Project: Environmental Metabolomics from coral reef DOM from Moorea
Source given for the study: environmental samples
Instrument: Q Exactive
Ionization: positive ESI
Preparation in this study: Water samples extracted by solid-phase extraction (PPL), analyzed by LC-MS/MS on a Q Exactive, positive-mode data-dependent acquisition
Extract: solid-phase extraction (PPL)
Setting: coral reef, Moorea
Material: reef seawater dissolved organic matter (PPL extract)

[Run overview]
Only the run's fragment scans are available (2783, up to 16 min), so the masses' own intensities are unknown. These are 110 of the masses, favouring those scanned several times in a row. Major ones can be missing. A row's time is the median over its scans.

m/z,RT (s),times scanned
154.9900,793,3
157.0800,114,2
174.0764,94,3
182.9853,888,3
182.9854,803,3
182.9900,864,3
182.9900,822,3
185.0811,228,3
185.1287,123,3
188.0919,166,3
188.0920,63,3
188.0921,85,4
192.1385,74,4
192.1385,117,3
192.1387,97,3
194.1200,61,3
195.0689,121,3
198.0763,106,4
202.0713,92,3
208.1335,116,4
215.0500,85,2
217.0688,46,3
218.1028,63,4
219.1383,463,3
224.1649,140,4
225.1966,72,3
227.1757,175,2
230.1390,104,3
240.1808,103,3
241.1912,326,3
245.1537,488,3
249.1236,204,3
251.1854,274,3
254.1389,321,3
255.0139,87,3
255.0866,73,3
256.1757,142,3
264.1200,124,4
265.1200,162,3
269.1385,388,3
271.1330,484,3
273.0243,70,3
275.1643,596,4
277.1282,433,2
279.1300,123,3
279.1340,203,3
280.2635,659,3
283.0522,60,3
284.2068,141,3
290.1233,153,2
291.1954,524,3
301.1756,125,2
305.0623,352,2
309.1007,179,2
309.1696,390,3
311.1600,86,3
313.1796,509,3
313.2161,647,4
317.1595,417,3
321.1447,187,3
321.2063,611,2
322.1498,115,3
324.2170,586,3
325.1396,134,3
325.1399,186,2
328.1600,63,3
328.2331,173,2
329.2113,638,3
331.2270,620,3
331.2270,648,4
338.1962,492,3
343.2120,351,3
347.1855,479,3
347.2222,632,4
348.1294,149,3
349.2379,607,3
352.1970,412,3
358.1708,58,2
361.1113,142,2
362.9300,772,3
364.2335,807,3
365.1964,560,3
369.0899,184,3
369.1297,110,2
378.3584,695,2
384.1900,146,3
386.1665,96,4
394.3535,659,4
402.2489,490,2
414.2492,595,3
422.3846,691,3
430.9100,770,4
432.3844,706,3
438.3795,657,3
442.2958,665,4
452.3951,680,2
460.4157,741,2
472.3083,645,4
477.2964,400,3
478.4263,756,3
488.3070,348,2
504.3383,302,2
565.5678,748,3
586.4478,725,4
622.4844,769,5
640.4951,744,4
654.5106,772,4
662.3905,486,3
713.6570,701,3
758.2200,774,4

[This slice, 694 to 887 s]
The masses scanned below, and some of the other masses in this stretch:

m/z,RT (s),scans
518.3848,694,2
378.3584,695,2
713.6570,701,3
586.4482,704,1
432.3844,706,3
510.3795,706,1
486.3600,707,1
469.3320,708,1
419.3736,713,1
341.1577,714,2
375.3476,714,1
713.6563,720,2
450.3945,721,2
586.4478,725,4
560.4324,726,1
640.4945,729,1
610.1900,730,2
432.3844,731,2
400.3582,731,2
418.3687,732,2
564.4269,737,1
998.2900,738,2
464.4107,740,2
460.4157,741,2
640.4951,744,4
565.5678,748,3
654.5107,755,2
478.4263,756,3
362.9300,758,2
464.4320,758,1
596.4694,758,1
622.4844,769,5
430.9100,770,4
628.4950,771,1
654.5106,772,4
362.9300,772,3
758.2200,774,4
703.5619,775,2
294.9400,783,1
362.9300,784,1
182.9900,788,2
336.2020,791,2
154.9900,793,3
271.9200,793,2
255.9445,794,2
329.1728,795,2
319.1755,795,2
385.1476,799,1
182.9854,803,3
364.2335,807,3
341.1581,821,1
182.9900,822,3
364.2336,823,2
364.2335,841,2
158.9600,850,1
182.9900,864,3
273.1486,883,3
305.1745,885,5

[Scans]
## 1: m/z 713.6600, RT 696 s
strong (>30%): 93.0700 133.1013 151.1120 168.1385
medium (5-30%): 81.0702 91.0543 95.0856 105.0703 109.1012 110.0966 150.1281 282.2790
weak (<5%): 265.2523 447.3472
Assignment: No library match. No formula scored well. Low-mass fragments fit 168.1385 C10H18NO+, 151.1120 C10H15O+, 150.1281 C10H16N+, 133.1013 C10H13+, 110.0966 C7H12N+, 109.1012 C8H13+, 105.0703 C8H9+, 95.0856 C7H11+, 93.0700 C7H9+, 91.0543 C7H7+, 81.0702 C6H9+.

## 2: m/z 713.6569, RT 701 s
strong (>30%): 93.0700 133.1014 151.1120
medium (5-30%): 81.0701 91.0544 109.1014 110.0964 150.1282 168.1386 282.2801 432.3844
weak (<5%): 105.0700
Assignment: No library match. Ranked ion formulas (unconfirmed): C46H85N2O3+, score 0.58. If right, neutral C46H84N2O3, [M+H]+. Assuming C46H85N2O3+: peaks explained: 432.3844 C28H50NO2+, 282.2801 C18H36NO+, 168.1386 C10H18NO+, 151.1120 C10H15O+, 150.1282 C10H16N+, 133.1014 C10H13+, 110.0964 C7H12N+, 109.1014 C8H13+, 93.0700 C7H9+, 91.0544 C7H7+, 81.0701 C6H9+.

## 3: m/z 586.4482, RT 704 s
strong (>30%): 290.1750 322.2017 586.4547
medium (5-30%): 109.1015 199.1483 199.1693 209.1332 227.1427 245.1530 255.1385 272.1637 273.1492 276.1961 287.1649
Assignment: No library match. No formula scored well. Low-mass fragments fit 109.1015 C8H13+.

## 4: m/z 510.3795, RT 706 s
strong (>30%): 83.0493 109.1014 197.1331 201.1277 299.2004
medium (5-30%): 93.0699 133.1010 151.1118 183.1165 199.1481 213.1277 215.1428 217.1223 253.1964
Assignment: Ion formula probably C29H52NO6+.
Annotated peaks:
217.1223 C14H17O2+
215.1428 C15H19O+
213.1277 C15H17O+
201.1277 C14H17O+
199.1481 C15H19+
197.1331 C15H17+
183.1165 C14H15+
151.1118 C10H15O+
133.1010 C10H13+
109.1014 C8H13+
93.0699 C7H9+
83.0493 C5H7O+

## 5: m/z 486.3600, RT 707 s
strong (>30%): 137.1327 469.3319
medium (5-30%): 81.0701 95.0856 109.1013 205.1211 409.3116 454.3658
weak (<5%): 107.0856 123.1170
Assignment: C30H48NO4+; most likely C30H44O4 as [M+NH4]+. No structure assigned.
Annotated peaks:
469.3319 C30H45O4+ (loss of NH3)
409.3116 C28H41O2+ (loss of C2H7NO2)
137.1327 C10H17+
123.1170 C9H15+
109.1013 C8H13+
95.0856 C7H11+
81.0701 C6H9+

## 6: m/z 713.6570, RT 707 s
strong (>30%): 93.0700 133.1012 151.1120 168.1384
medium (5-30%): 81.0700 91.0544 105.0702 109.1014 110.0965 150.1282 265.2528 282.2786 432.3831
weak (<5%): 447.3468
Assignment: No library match. Ranked ion formulas (unconfirmed): C46H85N2O3+, score 0.30. Low-mass fragments fit 168.1384 C10H18NO+, 151.1120 C10H15O+, 150.1282 C10H16N+, 133.1012 C10H13+, 110.0965 C7H12N+, 109.1014 C8H13+, 105.0702 C8H9+, 93.0700 C7H9+, 91.0544 C7H7+, 81.0700 C6H9+.

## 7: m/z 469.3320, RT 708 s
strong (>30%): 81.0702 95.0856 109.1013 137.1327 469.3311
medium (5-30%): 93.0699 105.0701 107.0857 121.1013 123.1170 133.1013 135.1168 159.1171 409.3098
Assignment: Comes out with scan 5, and together they fit one molecule, C30H44O4, as [M+NH4]+ there and [M+H]+ here. The ion is then C30H45O4+.
Annotated peaks:
469.3311 precursor
409.3098 C28H41O2+ (loss of C2H4O2)
159.1171 C12H15+
137.1327 C10H17+
135.1168 C10H15+
133.1013 C10H13+
123.1170 C9H15+
121.1013 C9H13+
109.1013 C8H13+
107.0857 C8H11+
105.0701 C8H9+
95.0856 C7H11+
93.0699 C7H9+
81.0702 C6H9+

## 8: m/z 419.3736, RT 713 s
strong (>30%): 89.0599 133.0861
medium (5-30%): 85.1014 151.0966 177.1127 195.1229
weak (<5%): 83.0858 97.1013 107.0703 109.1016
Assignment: Ion formula C24H51O5+; adduct and structure open. Class: Organooxygen compounds.
Annotated peaks:
195.1229 C8H19O5+
151.0966 C6H15O4+
107.0703 C4H11O3+
85.1014 C6H13+

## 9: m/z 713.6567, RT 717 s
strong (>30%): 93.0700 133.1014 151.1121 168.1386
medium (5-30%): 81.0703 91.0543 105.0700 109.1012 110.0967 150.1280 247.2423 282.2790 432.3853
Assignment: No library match. Ranked ion formulas (unconfirmed): C46H85N2O3+, score 0.63. If right, neutral C46H84N2O3, [M+H]+. Assuming C46H85N2O3+: assigned ions: 432.3853 C28H50NO2+, 282.2790 C18H36NO+, 247.2423 C18H31+, 168.1386 C10H18NO+, 151.1121 C10H15O+, 150.1280 C10H16N+, 133.1014 C10H13+, 110.0967 C7H12N+, 109.1012 C8H13+, 105.0700 C8H9+, 93.0700 C7H9+, 91.0543 C7H7+, 81.0703 C6H9+.

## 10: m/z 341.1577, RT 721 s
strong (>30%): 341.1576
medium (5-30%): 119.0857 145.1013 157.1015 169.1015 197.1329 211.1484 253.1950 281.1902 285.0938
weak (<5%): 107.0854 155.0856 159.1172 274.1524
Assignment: C15H26NaO7+; most likely C15H26O7 as [M+Na]+. No structure assigned. A better scan would help confirm this.
Annotated peaks:
341.1576 precursor
285.0938 C11H18NaO7+ (loss of C4H8)
169.1015 C13H13+
159.1172 C12H15+
157.1015 C12H13+
155.0856 C12H11+
119.0857 C9H11+
107.0854 C8H11+

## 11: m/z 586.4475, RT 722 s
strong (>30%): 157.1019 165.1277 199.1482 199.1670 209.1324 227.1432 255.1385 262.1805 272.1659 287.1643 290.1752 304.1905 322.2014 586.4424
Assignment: Ion formula probably C36H60NO5+.
Annotated peaks:
586.4424 precursor
322.2014 C18H28NO4+
304.1905 C18H26NO3+
290.1752 C17H24NO3+
287.1643 C18H23O3+
262.1805 C16H24NO2+
255.1385 C17H19O2+
227.1432 C16H19O+
209.1324 C16H17+
199.1482 C15H19+
165.1277 C11H17O+
157.1019 C12H13+

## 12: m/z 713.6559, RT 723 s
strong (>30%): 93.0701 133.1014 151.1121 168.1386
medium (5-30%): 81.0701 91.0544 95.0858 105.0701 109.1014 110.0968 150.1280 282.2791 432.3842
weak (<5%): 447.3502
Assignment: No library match. Ranked ion formulas (unconfirmed): C46H85N2O3+, score 0.63. If right, neutral C46H84N2O3, [M+H]+. Assuming C46H85N2O3+: assigned product ions: 432.3842 C28H50NO2+, 282.2791 C18H36NO+, 168.1386 C10H18NO+, 151.1121 C10H15O+, 150.1280 C10H16N+, 133.1014 C10H13+, 110.0968 C7H12N+, 109.1014 C8H13+, 105.0701 C8H9+, 95.0858 C7H11+, 93.0701 C7H9+, 91.0544 C7H7+, 81.0701 C6H9+.

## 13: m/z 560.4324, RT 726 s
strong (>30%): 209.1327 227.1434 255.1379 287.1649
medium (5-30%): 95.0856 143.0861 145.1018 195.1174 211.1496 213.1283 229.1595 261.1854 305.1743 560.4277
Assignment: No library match. Ranked ion formulas (unconfirmed): C34H58NO5+, score 0.67. Assuming C34H58NO5+: assigned product ions: 305.1743 C18H25O4+, 287.1649 C18H23O3+, 261.1854 C17H25O2+, 255.1379 C17H19O2+, 229.1595 C16H21O+, 227.1434 C16H19O+, 213.1283 C15H17O+, 209.1327 C16H17+, 195.1174 C15H15+, 143.0861 C11H11+, 95.0856 C7H11+.

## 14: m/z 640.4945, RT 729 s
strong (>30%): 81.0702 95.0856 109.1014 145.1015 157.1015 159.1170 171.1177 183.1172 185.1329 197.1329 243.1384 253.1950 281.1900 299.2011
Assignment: Ion formula C40H66NO5+; adduct and structure open. A better scan would help confirm this.
Annotated peaks:
299.2011 C20H27O2+
281.1900 C20H25O+
253.1950 C19H25+
243.1384 C16H19O2+
197.1329 C15H17+
185.1329 C14H17+
183.1172 C14H15+
171.1177 C13H15+
159.1170 C12H15+
157.1015 C12H13+
109.1014 C8H13+
95.0856 C7H11+
81.0702 C6H9+

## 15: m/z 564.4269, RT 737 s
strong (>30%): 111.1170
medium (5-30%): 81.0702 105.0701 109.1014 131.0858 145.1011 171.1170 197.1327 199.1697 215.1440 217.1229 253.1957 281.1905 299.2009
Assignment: Level 4: C33H58NO6+.
Annotated peaks:
299.2009 C20H27O2+
281.1905 C20H25O+
253.1957 C19H25+
217.1229 C14H17O2+
215.1440 C15H19O+
199.1697 C12H23O2+
197.1327 C15H17+
171.1170 C13H15+
111.1170 C8H15+
109.1014 C8H13+
105.0701 C8H9+
81.0702 C6H9+

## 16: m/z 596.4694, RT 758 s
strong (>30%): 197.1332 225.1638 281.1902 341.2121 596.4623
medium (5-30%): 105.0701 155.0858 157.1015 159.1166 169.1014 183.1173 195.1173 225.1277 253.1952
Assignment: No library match. Ranked ion formulas (unconfirmed): C38H62NO4+, score 0.45. Low-mass fragments fit 169.1014 C13H13+, 159.1166 C12H15+, 157.1015 C12H13+, 155.0858 C12H11+, 105.0701 C8H9+.

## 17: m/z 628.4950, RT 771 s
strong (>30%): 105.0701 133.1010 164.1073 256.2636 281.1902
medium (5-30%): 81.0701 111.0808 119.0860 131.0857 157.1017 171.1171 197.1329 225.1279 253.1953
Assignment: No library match. Ranked ion formulas (unconfirmed): C39H66NO5+, score 0.68. Assuming C39H66NO5+: peaks explained: 281.1902 C20H25O+, 256.2636 C16H34NO+, 253.1953 C19H25+, 225.1279 C16H17O+, 197.1329 C15H17+, 171.1171 C13H15+, 164.1073 C10H14NO+, 157.1017 C12H13+, 133.1010 C10H13+, 119.0860 C9H11+, 111.0808 C7H11O+, 105.0701 C8H9+, 81.0701 C6H9+.

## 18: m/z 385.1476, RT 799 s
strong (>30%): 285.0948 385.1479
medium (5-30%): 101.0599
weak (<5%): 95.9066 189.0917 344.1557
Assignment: Ion formula probably C16H26NaO9+.
Annotated peaks:
385.1479 precursor
285.0948 C11H18NaO7+
189.0917 C12H13O2+
101.0599 C5H9O2+

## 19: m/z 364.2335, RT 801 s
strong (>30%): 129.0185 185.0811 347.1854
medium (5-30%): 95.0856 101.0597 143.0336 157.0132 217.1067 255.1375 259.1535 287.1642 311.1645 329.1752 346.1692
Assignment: C17H34NO7+; most likely C17H30O7 as [M+NH4]+. No structure assigned.
Annotated peaks:
259.1535 C13H23O5+
217.1067 C10H17O5+
185.0811 C9H13O4+
157.0132 C6H5O5+
143.0336 C6H7O4+
129.0185 C5H5O4+
101.0597 C5H9O2+
95.0856 C7H11+
Ranked candidates for C17H30O7 [M+NH4]+:
CCCCOC(=O)CC(O)(CC(=O)OCCC)C(=O)OCCCC: 0.41
CCCCOC(=O)CC(O)(CC(=O)OCCCC)C(=O)OCCC (in silico): 0.04
CCCCOC(=O)CC(CC(=O)OC)(OCCCC)C(=O)OCC: 0.04
none of these: 0.51

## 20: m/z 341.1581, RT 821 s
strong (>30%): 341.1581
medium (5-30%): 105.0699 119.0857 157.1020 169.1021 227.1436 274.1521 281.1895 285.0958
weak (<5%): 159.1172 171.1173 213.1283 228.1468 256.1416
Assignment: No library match. No formula scored well. Neutral losses: C4H8 to 285.0958. Low-mass fragments fit 171.1173 C13H15+, 159.1172 C12H15+, 119.0857 C9H11+, 105.0699 C8H9+.

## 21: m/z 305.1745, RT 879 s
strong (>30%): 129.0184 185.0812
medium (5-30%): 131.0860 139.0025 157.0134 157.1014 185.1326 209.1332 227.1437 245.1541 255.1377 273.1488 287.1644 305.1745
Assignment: Ion formula probably C18H25O4+. Another ion of the same compound would help confirm this.
Annotated peaks:
305.1745 precursor
287.1644 C18H23O3+ (loss of H2O)
273.1488 C17H21O3+ (loss of CH4O)
255.1377 C17H19O2+
245.1541 C16H21O2+ (loss of C2H4O2)
227.1437 C16H19O+ (loss of C2H6O3)
209.1332 C16H17+
185.1326 C14H17+
185.0812 C9H13O4+
157.1014 C12H13+
129.0184 C5H5O4+

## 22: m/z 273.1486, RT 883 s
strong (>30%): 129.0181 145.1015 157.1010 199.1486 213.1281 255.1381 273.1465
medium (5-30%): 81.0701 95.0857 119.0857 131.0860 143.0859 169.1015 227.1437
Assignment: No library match. No formula scored well. Neutral losses: H2O to 255.1381, CH2O2 to 227.1437, C2H4O2 to 213.1281, C2H2O3 to 199.1486. Low-mass fragments fit 169.1015 C13H13+, 157.1010 C12H13+, 143.0859 C11H11+, 119.0857 C9H11+, 95.0857 C7H11+, 81.0701 C6H9+.

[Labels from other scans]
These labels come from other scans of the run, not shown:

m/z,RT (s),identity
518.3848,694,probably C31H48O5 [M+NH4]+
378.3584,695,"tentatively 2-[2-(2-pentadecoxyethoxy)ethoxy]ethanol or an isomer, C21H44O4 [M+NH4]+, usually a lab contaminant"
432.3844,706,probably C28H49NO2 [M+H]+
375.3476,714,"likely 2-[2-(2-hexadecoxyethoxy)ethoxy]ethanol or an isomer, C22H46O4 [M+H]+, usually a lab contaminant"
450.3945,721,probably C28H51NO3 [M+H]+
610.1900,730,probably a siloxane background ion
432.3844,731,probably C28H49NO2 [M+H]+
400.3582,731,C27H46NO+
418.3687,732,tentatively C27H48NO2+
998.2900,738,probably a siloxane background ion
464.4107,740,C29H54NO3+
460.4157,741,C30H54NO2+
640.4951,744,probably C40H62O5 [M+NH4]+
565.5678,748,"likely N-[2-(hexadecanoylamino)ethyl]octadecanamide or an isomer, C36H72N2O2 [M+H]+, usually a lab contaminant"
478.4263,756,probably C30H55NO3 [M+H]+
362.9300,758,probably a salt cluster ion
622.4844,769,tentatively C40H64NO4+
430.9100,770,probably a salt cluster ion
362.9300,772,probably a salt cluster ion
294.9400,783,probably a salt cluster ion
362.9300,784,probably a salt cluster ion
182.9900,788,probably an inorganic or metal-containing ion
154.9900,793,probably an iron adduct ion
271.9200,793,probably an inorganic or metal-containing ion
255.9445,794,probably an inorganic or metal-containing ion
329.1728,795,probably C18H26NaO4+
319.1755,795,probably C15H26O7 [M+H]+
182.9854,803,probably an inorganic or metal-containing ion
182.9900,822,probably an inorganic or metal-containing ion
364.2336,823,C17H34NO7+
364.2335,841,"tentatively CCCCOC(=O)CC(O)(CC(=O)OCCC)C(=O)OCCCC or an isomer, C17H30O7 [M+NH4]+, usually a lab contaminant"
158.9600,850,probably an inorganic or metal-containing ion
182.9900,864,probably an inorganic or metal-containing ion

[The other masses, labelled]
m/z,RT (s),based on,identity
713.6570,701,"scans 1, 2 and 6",unknown
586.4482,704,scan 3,unknown
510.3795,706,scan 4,tentatively C29H52NO6+
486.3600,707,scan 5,probably C30H44O4 [M+NH4]+
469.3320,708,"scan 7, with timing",probably [M+H]+ of the molecule that gives 486.3600 (C30H44O4)
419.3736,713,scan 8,C24H51O5+
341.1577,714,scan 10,probably C15H26O7 [M+Na]+
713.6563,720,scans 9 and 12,unknown
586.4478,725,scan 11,tentatively C36H60NO5+
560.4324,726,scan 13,unknown
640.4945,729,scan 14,probably C40H66NO5+
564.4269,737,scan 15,C33H58NO6+
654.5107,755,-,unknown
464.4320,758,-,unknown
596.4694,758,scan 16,unknown
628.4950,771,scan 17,unknown
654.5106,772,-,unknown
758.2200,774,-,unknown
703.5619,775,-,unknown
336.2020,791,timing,probably [M+NH4]+ of the molecule that gives 319.1755 (C15H26O7)
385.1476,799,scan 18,tentatively C16H26NaO9+
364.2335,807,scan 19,probably C17H30O7 [M+NH4]+
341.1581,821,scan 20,unknown
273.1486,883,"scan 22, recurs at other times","unknown (perhaps background, or a peak's tail)"
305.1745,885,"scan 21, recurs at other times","tentatively C18H25O4+ (perhaps background, or a peak's tail)"

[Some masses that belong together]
- At 707 s, 2 masses probably come from one molecule, C30H44O4: 486.3600 [M+NH4]+ and 469.3320 [M+H]+.
- At 795 s, 2 masses probably come from one molecule, C15H26O7: 319.1755 [M+H]+ and 336.2020 [M+NH4]+.